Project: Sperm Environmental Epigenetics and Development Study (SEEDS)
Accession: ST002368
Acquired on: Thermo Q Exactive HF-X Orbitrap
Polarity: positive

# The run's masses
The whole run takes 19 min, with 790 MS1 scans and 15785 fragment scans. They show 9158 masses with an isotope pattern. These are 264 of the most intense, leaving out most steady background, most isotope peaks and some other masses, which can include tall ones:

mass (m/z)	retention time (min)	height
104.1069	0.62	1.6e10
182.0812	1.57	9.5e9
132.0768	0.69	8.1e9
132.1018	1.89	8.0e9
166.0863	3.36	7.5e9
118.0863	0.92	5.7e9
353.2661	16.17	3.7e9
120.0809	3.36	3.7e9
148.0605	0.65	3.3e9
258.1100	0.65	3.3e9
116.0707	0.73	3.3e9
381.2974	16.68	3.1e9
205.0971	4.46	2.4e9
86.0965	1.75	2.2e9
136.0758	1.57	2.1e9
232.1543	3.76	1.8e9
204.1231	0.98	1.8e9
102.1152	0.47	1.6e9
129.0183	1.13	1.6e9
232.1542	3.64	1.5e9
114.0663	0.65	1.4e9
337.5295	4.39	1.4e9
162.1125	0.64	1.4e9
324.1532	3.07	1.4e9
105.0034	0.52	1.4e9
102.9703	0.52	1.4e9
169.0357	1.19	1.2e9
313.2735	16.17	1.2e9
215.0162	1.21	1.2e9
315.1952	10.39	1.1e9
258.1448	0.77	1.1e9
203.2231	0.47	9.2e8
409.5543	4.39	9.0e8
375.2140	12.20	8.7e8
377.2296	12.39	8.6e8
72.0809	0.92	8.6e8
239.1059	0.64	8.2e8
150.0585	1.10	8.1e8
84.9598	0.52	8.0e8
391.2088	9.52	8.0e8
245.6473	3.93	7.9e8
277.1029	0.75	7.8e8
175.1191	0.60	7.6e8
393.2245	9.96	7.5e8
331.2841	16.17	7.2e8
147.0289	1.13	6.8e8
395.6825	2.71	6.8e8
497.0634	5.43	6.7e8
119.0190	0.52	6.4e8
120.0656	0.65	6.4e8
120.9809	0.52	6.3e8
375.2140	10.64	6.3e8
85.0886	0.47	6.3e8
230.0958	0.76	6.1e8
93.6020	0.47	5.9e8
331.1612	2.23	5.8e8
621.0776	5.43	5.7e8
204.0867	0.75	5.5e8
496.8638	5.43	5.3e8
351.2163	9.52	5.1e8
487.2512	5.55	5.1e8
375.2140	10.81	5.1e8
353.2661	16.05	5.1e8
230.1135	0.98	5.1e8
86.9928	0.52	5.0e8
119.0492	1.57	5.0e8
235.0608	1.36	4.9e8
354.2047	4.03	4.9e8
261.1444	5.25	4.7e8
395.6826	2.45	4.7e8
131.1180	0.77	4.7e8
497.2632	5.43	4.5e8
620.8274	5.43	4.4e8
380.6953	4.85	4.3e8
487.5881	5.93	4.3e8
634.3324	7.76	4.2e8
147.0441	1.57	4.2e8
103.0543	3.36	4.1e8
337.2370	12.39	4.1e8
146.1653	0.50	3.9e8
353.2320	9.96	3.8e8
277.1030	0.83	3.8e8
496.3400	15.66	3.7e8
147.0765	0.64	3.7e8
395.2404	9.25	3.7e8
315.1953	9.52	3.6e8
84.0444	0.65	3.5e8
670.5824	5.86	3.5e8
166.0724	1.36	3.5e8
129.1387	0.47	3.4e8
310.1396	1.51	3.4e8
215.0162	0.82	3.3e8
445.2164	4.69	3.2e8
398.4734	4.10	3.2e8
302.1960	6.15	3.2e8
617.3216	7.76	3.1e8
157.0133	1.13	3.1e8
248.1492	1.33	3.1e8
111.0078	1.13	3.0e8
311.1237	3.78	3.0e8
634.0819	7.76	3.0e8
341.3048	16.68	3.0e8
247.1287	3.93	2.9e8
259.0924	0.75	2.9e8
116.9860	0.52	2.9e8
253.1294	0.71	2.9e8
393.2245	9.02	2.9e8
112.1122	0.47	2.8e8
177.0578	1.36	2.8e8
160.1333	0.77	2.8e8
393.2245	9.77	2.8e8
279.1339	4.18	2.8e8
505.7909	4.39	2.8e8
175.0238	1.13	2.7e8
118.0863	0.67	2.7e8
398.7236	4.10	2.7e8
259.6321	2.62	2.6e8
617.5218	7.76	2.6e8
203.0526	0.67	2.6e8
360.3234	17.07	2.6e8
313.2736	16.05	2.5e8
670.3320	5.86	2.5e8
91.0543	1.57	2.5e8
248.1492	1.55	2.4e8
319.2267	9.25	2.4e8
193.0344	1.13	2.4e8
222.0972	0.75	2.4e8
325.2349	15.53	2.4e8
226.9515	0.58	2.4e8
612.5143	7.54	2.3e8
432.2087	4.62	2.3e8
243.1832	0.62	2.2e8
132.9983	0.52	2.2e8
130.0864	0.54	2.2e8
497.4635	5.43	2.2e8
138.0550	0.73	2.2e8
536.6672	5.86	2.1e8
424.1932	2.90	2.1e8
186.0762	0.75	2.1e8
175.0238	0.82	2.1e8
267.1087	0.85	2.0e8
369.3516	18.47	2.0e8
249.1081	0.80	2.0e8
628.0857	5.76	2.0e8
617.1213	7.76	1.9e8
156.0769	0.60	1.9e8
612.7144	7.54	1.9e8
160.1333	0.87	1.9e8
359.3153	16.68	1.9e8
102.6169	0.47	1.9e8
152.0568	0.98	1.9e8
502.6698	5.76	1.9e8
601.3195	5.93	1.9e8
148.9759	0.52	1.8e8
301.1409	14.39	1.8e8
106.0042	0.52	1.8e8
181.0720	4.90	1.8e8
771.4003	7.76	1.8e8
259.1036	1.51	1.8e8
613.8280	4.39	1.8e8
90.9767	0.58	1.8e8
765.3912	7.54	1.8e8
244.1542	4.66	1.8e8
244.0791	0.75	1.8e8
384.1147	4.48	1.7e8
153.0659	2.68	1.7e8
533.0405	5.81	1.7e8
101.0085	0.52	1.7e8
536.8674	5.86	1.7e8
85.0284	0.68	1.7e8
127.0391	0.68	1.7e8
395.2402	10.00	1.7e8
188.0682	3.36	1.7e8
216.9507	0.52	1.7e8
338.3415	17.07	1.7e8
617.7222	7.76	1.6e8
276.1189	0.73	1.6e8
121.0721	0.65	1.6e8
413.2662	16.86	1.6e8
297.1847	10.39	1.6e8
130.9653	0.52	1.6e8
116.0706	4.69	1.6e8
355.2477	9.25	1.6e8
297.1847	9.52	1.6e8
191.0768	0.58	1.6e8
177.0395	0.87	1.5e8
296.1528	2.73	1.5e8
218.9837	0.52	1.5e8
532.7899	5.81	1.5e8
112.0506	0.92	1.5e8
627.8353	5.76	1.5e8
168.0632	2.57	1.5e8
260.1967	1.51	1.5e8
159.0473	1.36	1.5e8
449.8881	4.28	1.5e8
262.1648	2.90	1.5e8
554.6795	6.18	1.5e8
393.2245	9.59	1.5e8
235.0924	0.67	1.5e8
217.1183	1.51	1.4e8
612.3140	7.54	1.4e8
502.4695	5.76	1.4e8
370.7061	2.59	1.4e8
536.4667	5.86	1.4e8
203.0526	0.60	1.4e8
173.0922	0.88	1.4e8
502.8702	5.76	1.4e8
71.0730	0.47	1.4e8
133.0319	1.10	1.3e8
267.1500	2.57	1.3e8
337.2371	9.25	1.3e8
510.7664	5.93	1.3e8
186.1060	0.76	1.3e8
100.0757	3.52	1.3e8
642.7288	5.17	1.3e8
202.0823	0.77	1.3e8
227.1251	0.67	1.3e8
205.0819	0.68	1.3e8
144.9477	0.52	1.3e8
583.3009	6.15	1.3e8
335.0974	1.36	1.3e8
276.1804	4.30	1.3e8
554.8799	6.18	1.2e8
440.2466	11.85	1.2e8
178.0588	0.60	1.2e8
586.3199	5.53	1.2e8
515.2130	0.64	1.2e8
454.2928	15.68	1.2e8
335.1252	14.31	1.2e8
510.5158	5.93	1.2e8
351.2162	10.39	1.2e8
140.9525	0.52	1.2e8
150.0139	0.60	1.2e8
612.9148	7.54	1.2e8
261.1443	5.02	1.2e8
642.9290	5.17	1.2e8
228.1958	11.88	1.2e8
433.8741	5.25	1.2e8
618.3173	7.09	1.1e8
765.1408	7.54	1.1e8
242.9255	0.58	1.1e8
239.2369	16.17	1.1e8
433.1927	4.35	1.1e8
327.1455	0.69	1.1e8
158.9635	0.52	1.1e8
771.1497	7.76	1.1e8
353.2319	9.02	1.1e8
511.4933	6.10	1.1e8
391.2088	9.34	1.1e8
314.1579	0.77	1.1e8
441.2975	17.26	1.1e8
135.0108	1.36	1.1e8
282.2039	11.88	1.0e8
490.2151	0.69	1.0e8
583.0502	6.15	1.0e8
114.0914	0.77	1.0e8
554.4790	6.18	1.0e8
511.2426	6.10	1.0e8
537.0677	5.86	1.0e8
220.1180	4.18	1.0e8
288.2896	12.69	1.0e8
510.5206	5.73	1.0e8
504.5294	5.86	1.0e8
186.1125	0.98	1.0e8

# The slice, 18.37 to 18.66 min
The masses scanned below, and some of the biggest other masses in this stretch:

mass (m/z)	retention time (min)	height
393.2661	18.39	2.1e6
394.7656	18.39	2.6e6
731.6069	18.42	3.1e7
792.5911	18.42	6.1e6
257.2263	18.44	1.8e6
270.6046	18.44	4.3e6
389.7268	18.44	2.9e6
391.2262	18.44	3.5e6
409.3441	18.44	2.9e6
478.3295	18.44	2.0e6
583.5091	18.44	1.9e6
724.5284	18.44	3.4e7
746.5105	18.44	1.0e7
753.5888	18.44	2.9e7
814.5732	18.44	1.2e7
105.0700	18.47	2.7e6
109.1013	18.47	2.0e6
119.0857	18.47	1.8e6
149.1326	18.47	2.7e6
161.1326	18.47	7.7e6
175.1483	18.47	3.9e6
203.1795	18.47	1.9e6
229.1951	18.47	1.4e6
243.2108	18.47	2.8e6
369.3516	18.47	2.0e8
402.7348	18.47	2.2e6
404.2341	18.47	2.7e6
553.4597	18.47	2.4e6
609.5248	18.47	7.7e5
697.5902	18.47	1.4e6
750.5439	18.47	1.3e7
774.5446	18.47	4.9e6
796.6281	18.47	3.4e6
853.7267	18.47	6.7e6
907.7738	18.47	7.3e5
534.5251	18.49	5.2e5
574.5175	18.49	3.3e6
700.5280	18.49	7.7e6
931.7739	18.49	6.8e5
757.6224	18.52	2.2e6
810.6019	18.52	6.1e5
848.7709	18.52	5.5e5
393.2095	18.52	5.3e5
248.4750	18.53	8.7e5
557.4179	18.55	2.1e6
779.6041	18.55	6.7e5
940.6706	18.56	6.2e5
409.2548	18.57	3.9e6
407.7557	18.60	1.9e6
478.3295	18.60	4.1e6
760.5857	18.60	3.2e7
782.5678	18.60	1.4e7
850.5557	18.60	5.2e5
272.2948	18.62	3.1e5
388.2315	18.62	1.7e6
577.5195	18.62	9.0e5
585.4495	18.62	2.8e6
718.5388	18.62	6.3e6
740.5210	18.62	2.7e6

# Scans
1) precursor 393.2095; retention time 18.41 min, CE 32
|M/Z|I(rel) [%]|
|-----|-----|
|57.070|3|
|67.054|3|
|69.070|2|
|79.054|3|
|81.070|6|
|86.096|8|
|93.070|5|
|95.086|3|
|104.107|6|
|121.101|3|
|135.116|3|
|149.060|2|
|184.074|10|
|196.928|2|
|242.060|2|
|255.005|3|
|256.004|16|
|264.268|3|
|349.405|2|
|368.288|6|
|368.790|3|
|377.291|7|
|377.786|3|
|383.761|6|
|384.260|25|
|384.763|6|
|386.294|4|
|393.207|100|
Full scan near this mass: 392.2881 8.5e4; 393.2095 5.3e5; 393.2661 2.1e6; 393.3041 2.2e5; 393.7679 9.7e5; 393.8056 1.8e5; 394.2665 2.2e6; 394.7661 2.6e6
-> Fragments with one fitting formula: 121.101 C9H13+, 104.107 C5H14NO+, 95.086 C7H11+, 93.070 C7H9+, 86.096 C5H12N+, 81.070 C6H9+, 79.054 C6H7+, 69.070 C5H9+, 67.054 C5H7+, 57.070 C4H9+. No confident formula. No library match. The spectrum may be mixed.

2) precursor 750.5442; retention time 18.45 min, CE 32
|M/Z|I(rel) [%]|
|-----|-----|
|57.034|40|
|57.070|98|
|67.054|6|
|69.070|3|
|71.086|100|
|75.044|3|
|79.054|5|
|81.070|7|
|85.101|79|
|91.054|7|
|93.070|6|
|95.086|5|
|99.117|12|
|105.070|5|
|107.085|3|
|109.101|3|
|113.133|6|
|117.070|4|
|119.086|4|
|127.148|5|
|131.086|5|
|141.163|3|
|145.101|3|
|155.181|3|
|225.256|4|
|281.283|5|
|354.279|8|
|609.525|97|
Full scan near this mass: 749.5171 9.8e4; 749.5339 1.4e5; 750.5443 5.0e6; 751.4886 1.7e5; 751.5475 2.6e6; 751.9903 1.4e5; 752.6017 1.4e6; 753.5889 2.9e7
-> The ion is C43H77NO7P+. (p = 0.96). Likely class: Glycerophospholipids.
Annotated peaks: 57.034 = C3H5O+ | 57.070 = C4H9+ | 67.054 = C5H7+ | 71.086 = C5H11+ | 79.054 = C6H7+ | 81.070 = C6H9+ | 85.101 = C6H13+ | 91.054 = C7H7+ | 93.070 = C7H9+ | 95.086 = C7H11+ | 99.117 = C7H15+ | 105.070 = C8H9+ | 113.133 = C8H17+ | 119.086 = C9H11+ | 127.148 = C9H19+ | 131.086 = C10H11+ | 354.279 = C24H36NO+ | 609.525 = C41H69O3+ (loss of C2H8NO4P)

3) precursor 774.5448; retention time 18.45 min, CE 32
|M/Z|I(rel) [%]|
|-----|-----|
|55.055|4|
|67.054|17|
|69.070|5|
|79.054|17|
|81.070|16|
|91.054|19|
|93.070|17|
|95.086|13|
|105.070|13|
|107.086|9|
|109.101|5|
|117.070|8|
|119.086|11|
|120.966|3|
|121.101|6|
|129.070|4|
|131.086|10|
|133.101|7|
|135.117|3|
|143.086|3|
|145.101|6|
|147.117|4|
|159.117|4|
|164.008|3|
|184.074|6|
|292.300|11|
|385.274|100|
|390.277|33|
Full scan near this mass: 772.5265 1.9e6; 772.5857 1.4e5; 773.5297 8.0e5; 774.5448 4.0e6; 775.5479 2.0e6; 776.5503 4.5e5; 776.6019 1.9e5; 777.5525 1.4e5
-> C45H76NO7P, [M+H]+: PE O-40:8 or an isomer (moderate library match). (ether phosphatidylethanolamine).
Annotated peaks: 91.054 = C7H7+ | 93.070 = C7H9+ | 95.086 = C7H11+ | 105.070 = C8H9+ | 107.086 = C8H11+ | 109.101 = C8H13+ | 117.070 = C9H9+ | 119.086 = C9H11+ | 121.101 = C9H13+ | 129.070 = C10H9+ | 131.086 = C10H11+ | 133.101 = C10H13+ | 135.117 = C10H15+ | 143.086 = C11H11+ | 145.101 = C11H13+ | 147.117 = C11H15+ | 159.117 = C12H15+ | 184.074 = C5H15NO4P+ | 292.300 = C20H38N+ | 385.274 = C25H37O3+ | 390.277 = C20H41NO4P+

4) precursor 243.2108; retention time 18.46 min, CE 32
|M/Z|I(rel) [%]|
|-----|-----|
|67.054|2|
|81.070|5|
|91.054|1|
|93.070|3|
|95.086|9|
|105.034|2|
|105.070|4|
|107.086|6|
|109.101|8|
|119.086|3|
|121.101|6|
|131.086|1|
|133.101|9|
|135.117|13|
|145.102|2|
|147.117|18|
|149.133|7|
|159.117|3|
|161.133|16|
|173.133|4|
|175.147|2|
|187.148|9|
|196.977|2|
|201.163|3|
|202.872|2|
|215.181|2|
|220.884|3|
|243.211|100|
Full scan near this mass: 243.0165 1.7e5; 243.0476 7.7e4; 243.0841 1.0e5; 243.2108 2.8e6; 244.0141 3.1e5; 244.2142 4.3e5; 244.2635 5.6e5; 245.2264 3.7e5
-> The ion is C18H27+. (p = 1.00).
Annotated peaks: 67.054 = C5H7+ (loss of C13H20) | 81.070 = C6H9+ (loss of C12H18) | 91.054 = C7H7+ (loss of C11H20) | 93.070 = C7H9+ (loss of C11H18) | 95.086 = C7H11+ (loss of C11H16) | 105.070 = C8H9+ (loss of C10H18) | 107.086 = C8H11+ (loss of C10H16) | 109.101 = C8H13+ (loss of C10H14) | 119.086 = C9H11+ (loss of C9H16) | 121.101 = C9H13+ (loss of C9H14) | 131.086 = C10H11+ (loss of C8H16) | 133.101 = C10H13+ (loss of C8H14) | 135.117 = C10H15+ (loss of C8H12) | 145.102 = C11H13+ (loss of C7H14) | 147.117 = C11H15+ (loss of C7H12) | 149.133 = C11H17+ (loss of C7H10) | 159.117 = C12H15+ (loss of C6H12) | 161.133 = C12H17+ (loss of C6H10) | 173.133 = C13H17+ (loss of C5H10) | 187.148 = C14H19+ (loss of C4H8) | 201.163 = C15H21+ (loss of C3H6) | 243.211 = C18H27+ precursor

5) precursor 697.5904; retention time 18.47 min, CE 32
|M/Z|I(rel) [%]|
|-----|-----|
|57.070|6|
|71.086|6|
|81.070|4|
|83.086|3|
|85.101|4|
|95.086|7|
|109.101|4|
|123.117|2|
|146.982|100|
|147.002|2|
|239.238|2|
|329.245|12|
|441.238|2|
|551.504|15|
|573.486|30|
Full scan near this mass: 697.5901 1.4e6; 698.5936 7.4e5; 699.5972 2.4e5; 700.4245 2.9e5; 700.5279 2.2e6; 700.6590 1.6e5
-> Fragments with one fitting formula: 95.086 C7H11+, 71.086 C5H11+, 57.070 C4H9+. No confident formula. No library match.

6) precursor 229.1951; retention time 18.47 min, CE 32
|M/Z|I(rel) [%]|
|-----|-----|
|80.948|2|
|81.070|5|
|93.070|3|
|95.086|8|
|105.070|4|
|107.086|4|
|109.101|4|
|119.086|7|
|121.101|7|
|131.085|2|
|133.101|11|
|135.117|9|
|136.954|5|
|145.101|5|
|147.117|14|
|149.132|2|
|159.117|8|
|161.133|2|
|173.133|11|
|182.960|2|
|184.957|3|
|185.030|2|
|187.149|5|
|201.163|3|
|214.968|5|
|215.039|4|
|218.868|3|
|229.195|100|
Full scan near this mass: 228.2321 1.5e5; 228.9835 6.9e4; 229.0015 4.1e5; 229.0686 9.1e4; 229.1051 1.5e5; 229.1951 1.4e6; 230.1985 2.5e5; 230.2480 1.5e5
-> The ion is C17H25+. (p = 0.99).
Annotated peaks: 81.070 = C6H9+ (loss of C11H16) | 93.070 = C7H9+ (loss of C10H16) | 95.086 = C7H11+ (loss of C10H14) | 105.070 = C8H9+ (loss of C9H16) | 107.086 = C8H11+ (loss of C9H14) | 109.101 = C8H13+ (loss of C9H12) | 119.086 = C9H11+ (loss of C8H14) | 121.101 = C9H13+ (loss of C8H12) | 131.085 = C10H11+ (loss of C7H14) | 133.101 = C10H13+ (loss of C7H12) | 135.117 = C10H15+ (loss of C7H10) | 145.101 = C11H13+ (loss of C6H12) | 147.117 = C11H15+ (loss of C6H10) | 149.132 = C11H17+ (loss of C6H8) | 159.117 = C12H15+ (loss of C5H10) | 161.133 = C12H17+ (loss of C5H8) | 173.133 = C13H17+ (loss of C4H8) | 187.149 = C14H19+ (loss of C3H6) | 229.195 = C17H25+ precursor

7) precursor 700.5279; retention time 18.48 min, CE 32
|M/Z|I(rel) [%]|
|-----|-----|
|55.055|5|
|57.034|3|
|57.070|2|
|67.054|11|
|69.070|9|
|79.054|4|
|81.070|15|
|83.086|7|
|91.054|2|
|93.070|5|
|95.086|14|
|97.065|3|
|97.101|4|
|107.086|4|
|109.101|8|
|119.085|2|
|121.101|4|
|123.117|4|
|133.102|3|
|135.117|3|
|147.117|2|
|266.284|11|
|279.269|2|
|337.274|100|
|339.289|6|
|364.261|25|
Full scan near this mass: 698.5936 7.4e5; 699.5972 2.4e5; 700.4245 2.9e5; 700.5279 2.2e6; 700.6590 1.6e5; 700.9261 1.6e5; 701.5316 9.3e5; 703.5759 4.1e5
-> The ion is C39H75NO7P+. (p = 1.00). Likely class: Glycerophospholipids.
Annotated peaks: 55.055 = C4H7+ | 67.054 = C5H7+ | 69.070 = C5H9+ | 79.054 = C6H7+ | 81.070 = C6H9+ | 83.086 = C6H11+ | 93.070 = C7H9+ | 95.086 = C7H11+ | 97.101 = C7H13+ | 109.101 = C8H13+ | 121.101 = C9H13+ | 266.284 = C18H36N+ | 337.274 = C21H37O3+ | 339.289 = C21H39O3+ | 364.261 = C18H39NO4P+

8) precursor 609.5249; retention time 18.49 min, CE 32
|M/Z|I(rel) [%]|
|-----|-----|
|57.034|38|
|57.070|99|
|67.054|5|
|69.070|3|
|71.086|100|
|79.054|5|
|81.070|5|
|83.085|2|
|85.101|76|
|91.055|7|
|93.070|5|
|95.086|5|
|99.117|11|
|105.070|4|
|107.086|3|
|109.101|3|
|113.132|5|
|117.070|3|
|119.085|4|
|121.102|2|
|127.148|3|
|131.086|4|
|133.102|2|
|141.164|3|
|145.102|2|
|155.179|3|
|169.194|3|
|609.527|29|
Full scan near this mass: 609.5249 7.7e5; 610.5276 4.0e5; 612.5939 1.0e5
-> Elutes with scan 2, which has this ion among its fragments, so it may be a piece formed before the scan. From this scan alone: Candidate ion formulas, none certain: C41H69O3+, score 0.88. If right, neutral C41H68O3, [M+H]+. Under C41H69O3+: fragments: 131.086 C10H11+, 113.132 C8H17+, 105.070 C8H9+, 99.117 C7H15+, 95.086 C7H11+, 93.070 C7H9+, 91.055 C7H7+, 85.101 C6H13+, 81.070 C6H9+, 79.054 C6H7+, 71.086 C5H11+, 67.054 C5H7+, 57.070 C4H9+, 57.034 C3H5O+. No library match.

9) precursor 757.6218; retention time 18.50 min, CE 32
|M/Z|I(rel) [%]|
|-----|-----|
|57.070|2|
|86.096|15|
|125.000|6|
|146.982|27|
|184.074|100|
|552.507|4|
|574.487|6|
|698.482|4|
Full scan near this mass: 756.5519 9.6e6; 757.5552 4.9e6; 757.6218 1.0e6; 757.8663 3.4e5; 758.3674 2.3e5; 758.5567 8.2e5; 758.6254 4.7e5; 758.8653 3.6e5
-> [M+H]+ of SM 38:2;O2, C43H85N2O6P. (p = 0.98).
Annotated peaks: 86.096 = C5H12N+ | 125.000 = C2H6O4P+ | 184.074 = C5H15NO4P+

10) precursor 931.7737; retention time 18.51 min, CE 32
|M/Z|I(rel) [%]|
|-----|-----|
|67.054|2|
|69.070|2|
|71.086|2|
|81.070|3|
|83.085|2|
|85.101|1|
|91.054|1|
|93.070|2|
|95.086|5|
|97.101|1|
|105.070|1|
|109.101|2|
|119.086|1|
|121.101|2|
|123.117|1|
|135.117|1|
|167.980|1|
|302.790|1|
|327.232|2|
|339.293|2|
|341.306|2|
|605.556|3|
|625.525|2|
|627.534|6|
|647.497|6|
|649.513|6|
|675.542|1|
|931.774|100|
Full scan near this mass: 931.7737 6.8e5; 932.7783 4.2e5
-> Tentative composition C59H104NaO6+.
Annotated peaks: 67.054 = C5H7+ | 69.070 = C5H9+ | 71.086 = C5H11+ | 81.070 = C6H9+ | 83.085 = C6H11+ | 85.101 = C6H13+ | 91.054 = C7H7+ | 93.070 = C7H9+ | 95.086 = C7H11+ | 97.101 = C7H13+ | 105.070 = C8H9+ | 109.101 = C8H13+ | 119.086 = C9H11+ | 121.101 = C9H13+ | 123.117 = C9H15+ | 135.117 = C10H15+ | 327.232 = C22H31O2+ | 341.306 = C21H41O3+ | 931.774 = C59H104NaO6+ precursor

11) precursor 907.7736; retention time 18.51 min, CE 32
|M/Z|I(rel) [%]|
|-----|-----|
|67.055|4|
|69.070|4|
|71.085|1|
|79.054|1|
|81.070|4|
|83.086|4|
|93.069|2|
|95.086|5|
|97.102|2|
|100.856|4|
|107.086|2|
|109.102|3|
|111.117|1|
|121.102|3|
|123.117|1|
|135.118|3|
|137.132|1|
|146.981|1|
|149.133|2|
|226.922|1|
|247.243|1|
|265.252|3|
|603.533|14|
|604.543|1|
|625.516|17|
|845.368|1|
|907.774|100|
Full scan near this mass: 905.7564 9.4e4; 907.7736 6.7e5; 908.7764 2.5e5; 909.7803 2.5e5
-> [M+Na]+ of C57H104O6. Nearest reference: TG 54:3; the fit is partial. Class: triacylglycerol.
Annotated peaks: 69.070 = C5H9+ | 81.070 = C6H9+ | 83.086 = C6H11+ | 93.069 = C7H9+ | 95.086 = C7H11+ | 97.102 = C7H13+ | 107.086 = C8H11+ | 109.102 = C8H13+ | 111.117 = C8H15+ | 121.102 = C9H13+ | 123.117 = C9H15+ | 135.118 = C10H15+ | 137.132 = C10H17+ | 149.133 = C11H17+ | 247.243 = C18H31+ | 265.252 = C18H33O+ | 625.516 = C39H70NaO4+ | 907.774 = C57H104NaO6+ precursor

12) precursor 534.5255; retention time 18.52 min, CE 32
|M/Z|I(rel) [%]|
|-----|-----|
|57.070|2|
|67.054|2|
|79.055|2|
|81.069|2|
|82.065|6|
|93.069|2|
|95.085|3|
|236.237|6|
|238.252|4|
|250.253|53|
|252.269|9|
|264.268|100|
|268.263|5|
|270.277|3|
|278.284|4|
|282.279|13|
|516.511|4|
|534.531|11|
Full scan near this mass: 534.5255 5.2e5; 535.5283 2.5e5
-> Lipid: Cer 35:1;O2 (C35H69NO3, [M+H-H2O]+).
Annotated peaks: 82.065 = C5H8N+ | 236.237 = C16H30N+ | 250.253 = C17H32N+ | 252.269 = C17H34N+ | 264.268 = C18H34N+ | 268.263 = C17H34NO+ | 282.279 = C18H36NO+ | 534.531 = C35H68NO2+ precursor

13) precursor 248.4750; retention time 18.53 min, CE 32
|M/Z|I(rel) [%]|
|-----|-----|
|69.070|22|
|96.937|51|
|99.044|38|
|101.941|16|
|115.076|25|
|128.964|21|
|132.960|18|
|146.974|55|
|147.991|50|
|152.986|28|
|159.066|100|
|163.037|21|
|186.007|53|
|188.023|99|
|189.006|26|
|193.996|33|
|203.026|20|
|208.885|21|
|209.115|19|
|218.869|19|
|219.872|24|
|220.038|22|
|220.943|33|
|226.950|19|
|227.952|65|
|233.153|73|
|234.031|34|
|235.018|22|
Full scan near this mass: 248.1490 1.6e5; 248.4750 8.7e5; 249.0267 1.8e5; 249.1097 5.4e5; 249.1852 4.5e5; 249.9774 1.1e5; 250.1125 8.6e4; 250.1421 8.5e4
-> No confident formula. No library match. The spectrum may be mixed.

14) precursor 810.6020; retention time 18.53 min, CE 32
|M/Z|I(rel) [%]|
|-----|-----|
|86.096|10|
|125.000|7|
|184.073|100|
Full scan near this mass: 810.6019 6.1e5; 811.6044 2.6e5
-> Level 3: PC 38:4 | C46H84NO8P | [M+H]+.
Annotated peaks: 86.096 = C5H12N+ | 125.000 = C2H6O4P+ | 184.073 = C5H15NO4P+

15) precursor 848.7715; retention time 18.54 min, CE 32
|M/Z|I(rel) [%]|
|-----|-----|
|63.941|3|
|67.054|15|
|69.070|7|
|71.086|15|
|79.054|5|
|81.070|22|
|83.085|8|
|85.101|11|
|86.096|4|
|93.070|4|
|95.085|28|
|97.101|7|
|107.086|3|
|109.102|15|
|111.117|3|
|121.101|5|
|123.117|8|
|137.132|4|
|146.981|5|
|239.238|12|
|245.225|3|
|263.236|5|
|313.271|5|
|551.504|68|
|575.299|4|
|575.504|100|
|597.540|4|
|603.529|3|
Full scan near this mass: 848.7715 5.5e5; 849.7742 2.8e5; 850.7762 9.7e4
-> Lipid: TG 50:2 (C53H98O6, [M+NH4]+).
Annotated peaks: 67.054 = C5H7+ | 69.070 = C5H9+ | 71.086 = C5H11+ | 79.054 = C6H7+ | 81.070 = C6H9+ | 83.085 = C6H11+ | 85.101 = C6H13+ | 95.085 = C7H11+ | 97.101 = C7H13+ | 109.102 = C8H13+ | 121.101 = C9H13+ | 123.117 = C9H15+ | 239.238 = C16H31O+ | 551.504 = C35H67O4+ | 575.504 = C37H67O4+

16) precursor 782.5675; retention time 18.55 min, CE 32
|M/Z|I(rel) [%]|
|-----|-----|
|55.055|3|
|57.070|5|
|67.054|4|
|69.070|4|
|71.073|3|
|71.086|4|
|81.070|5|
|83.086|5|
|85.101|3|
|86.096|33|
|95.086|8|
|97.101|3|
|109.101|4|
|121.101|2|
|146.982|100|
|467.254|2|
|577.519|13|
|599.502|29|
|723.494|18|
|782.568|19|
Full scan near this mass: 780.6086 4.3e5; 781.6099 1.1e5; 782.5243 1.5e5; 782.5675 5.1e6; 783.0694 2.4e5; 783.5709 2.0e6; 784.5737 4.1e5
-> The ion is C42H82NNaO8P+. (p = 1.00). Likely class: Glycerophospholipids.
Annotated peaks: 57.070 = C4H9+ | 69.070 = C5H9+ | 81.070 = C6H9+ | 83.086 = C6H11+ | 86.096 = C5H12N+ | 95.086 = C7H11+ | 109.101 = C8H13+ | 146.982 = C2H5NaO4P+ | 577.519 = C37H69O4+ | 723.494 = C39H73NaO8P+ (loss of C3H9N) | 782.568 = C42H82NNaO8P+ precursor

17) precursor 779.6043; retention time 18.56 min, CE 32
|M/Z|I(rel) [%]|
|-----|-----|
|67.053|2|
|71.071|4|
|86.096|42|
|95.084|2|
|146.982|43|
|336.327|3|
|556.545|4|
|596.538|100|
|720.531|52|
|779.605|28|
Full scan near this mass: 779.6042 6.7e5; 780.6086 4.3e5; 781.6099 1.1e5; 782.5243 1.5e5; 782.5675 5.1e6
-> Elutes with scan 9, and together they fit one molecule, C43H85N2O6P, as [M+H]+ there and [M+Na]+ here. So this ion is probably C43H85N2NaO6P+.
Annotated peaks: 86.096 = C5H12N+ | 146.982 = C2H5NaO4P+ | 596.538 = C38H71NNaO2+ (loss of C5H14NO4P) | 720.531 = C40H76NNaO6P+ (loss of C3H9N) | 779.605 = C43H85N2NaO6P+ precursor

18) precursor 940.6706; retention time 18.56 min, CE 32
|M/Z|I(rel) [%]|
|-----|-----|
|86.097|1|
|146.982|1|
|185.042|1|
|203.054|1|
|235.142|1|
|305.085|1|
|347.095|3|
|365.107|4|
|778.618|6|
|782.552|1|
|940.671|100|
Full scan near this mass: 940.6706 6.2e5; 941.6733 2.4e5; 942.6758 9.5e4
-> [M+Na]+ of Hex2Cer 38:1;O2, C50H95NO13. (p = 0.91).
Annotated peaks: 86.097 = C5H12N+ | 185.042 = C6H10NaO5+ | 305.085 = C10H18NaO9+ | 347.095 = C12H20NaO10+ | 365.107 = C12H22NaO11+ | 778.618 = C44H85NNaO8+ (loss of C6H10O5) | 940.671 = C50H95NNaO13+ precursor

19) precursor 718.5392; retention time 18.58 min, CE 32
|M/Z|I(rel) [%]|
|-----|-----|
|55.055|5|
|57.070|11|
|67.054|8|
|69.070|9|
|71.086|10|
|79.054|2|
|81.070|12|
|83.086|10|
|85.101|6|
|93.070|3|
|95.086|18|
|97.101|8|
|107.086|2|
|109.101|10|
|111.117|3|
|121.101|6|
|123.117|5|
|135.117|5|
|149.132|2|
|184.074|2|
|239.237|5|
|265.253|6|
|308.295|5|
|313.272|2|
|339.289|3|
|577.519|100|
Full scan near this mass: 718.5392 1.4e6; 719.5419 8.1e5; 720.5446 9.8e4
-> PE 34:1, C39H76NO8P, [M+H]+; phosphatidylethanolamine by its class-specific fragments.
Annotated peaks: 55.055 = C4H7+ | 57.070 = C4H9+ | 67.054 = C5H7+ | 69.070 = C5H9+ | 71.086 = C5H11+ | 81.070 = C6H9+ | 83.086 = C6H11+ | 85.101 = C6H13+ | 95.086 = C7H11+ | 97.101 = C7H13+ | 109.101 = C8H13+ | 121.101 = C9H13+ | 123.117 = C9H15+ | 135.117 = C10H15+ | 239.237 = C16H31O+ | 265.253 = C18H33O+ | 308.295 = C20H38NO+ | 577.519 = C37H69O4+ (loss of C2H8NO4P)

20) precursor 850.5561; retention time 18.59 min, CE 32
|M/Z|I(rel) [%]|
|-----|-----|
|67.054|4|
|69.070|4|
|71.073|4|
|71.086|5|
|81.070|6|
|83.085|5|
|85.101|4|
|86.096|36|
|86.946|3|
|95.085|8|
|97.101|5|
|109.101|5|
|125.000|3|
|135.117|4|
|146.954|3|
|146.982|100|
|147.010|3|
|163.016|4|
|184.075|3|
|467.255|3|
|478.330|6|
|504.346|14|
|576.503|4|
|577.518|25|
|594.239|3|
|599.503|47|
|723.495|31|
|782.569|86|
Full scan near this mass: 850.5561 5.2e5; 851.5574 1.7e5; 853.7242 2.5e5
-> Fragments with one fitting formula: 109.101 C8H13+, 95.085 C7H11+, 86.096 C5H12N+, 83.085 C6H11+, 81.070 C6H9+, 71.086 C5H11+. No confident formula. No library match.

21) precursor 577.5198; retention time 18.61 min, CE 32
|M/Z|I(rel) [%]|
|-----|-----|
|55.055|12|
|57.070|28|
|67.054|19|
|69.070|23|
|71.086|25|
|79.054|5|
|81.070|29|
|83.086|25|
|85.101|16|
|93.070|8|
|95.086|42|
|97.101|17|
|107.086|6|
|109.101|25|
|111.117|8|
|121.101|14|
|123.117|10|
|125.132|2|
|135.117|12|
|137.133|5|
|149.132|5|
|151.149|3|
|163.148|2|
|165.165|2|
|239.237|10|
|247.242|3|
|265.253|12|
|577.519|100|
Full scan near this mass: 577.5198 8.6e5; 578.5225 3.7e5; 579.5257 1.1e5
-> Comes out with scan 19, whose fragments include this mass, so it may be a piece broken off in the ion source. Without that clue: The ion is C37H69O4+. (p = 1.00). Likely class: Glycerolipids.
Annotated peaks: 55.055 = C4H7+ | 57.070 = C4H9+ | 67.054 = C5H7+ | 69.070 = C5H9+ | 71.086 = C5H11+ | 79.054 = C6H7+ | 81.070 = C6H9+ | 83.086 = C6H11+ | 85.101 = C6H13+ | 93.070 = C7H9+ | 95.086 = C7H11+ | 97.101 = C7H13+ | 107.086 = C8H11+ | 109.101 = C8H13+ | 111.117 = C8H15+ | 121.101 = C9H13+ | 123.117 = C9H15+ | 125.132 = C9H17+ | 135.117 = C10H15+ | 137.133 = C10H17+ | 149.132 = C11H17+ | 151.149 = C11H19+ | 163.148 = C12H19+ | 239.237 = C16H31O+ | 247.242 = C18H31+ | 265.253 = C18H33O+ | 577.519 = C37H69O4+ precursor

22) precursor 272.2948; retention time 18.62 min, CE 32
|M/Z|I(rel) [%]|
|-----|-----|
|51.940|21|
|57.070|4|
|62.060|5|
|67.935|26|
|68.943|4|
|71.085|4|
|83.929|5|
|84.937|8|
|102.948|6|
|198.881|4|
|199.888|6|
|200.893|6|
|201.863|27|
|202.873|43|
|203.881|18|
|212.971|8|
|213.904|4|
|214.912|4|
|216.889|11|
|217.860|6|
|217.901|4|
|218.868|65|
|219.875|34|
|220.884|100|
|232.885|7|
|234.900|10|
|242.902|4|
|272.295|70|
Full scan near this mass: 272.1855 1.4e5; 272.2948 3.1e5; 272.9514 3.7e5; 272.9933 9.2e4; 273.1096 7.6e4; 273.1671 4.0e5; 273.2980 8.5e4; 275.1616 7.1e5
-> Reads as inorganic or metal-containing ion. (p = 0.80) The spectrum may be mixed.

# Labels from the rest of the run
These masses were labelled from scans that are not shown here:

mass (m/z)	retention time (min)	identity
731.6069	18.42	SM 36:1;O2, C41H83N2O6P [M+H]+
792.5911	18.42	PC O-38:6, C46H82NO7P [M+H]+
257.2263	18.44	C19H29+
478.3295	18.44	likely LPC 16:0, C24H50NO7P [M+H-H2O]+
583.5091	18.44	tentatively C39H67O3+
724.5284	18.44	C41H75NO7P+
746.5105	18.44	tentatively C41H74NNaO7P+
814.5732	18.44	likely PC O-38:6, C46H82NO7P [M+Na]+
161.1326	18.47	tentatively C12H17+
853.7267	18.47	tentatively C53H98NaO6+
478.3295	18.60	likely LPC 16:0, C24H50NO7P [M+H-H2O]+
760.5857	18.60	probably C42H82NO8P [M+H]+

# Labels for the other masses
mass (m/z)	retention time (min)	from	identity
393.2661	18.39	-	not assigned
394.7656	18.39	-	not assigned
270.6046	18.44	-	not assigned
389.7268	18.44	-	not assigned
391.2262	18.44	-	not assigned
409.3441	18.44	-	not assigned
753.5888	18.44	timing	probably [M+Na]+ of the molecule that gives 731.6069 (SM 36:1;O2)
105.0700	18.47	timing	probably an in-source fragment of the molecule that gives 774.5446 (tentatively PE O-40:8 or an isomer)
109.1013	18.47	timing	probably an in-source fragment of the molecule that gives 243.2108 (C18H27+)
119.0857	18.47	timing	probably an in-source fragment of the molecule that gives 774.5446 (tentatively PE O-40:8 or an isomer)
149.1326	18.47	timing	probably an in-source fragment of the molecule that gives 243.2108 (C18H27+)
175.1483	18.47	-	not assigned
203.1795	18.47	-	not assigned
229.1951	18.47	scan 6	C17H25+
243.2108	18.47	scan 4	C18H27+
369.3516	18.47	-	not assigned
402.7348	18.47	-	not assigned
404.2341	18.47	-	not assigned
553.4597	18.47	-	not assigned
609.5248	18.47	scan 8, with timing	probably an in-source fragment of the molecule that gives 750.5439 (C43H77NO7P+)
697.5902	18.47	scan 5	not assigned
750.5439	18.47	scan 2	C43H77NO7P+
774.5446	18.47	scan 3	tentatively PE O-40:8 or an isomer, C45H76NO7P [M+H]+
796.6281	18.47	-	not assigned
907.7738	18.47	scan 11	tentatively TG 54:3 or an isomer, C57H104O6 [M+Na]+
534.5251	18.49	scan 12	Cer 35:1;O2, C35H69NO3 [M+H-H2O]+
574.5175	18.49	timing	probably [M+Na]+ of the molecule that gives 534.5251 (Cer 35:1;O2)
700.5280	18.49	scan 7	C39H75NO7P+
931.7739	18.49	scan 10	tentatively C59H104NaO6+
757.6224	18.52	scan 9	SM 38:2;O2, C43H85N2O6P [M+H]+
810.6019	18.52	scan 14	PC 38:4, C46H84NO8P [M+H]+
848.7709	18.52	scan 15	TG 50:2, C53H98O6 [M+NH4]+
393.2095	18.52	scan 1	not assigned
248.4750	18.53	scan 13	not assigned
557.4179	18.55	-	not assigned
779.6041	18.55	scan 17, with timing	probably [M+Na]+ of the molecule that gives 757.6224 (SM 38:2;O2)
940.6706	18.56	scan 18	Hex2Cer 38:1;O2, C50H95NO13 [M+Na]+
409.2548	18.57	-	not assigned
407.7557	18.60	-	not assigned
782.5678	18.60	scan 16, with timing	probably [M+Na]+ of the molecule that gives 760.5857 (C42H82NO8P)
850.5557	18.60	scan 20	not assigned
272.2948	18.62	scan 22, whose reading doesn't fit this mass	not assigned
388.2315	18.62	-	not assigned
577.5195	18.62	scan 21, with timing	C37H69O4+, probably an in-source fragment of the molecule that gives 718.5388 (PE 34:1)
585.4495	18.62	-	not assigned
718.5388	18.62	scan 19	PE 34:1, C39H76NO8P [M+H]+
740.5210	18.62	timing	probably [M+Na]+ of the molecule that gives 718.5388 (PE 34:1)

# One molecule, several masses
- At 18.42 min, 2 masses probably come from one molecule, SM 36:1;O2 (C41H83N2O6P): 731.6069 [M+H]+ and 753.5888 [M+Na]+.
- At 18.47 min, 3 masses probably come from one molecule, tentatively PE O-40:8 or an isomer (C45H76NO7P): 774.5446 [M+H]+, 105.0700 fragment and 119.0857 fragment.
- At 18.49 min, 2 masses probably come from one molecule, Cer 35:1;O2 (C35H69NO3): 534.5251 [M+H-H2O]+ and 574.5175 [M+Na]+.
- At 18.52 min, 2 masses probably come from one molecule, SM 38:2;O2 (C43H85N2O6P): 757.6224 [M+H]+ and 779.6041 [M+Na]+.
- At 18.60 min, 2 masses probably come from one molecule, C42H82NO8P: 760.5857 [M+H]+ and 782.5678 [M+Na]+.
- At 18.62 min, 3 masses probably come from one molecule, PE 34:1 (C39H76NO8P): 718.5388 [M+H]+, 740.5210 [M+Na]+ and 577.5195 fragment.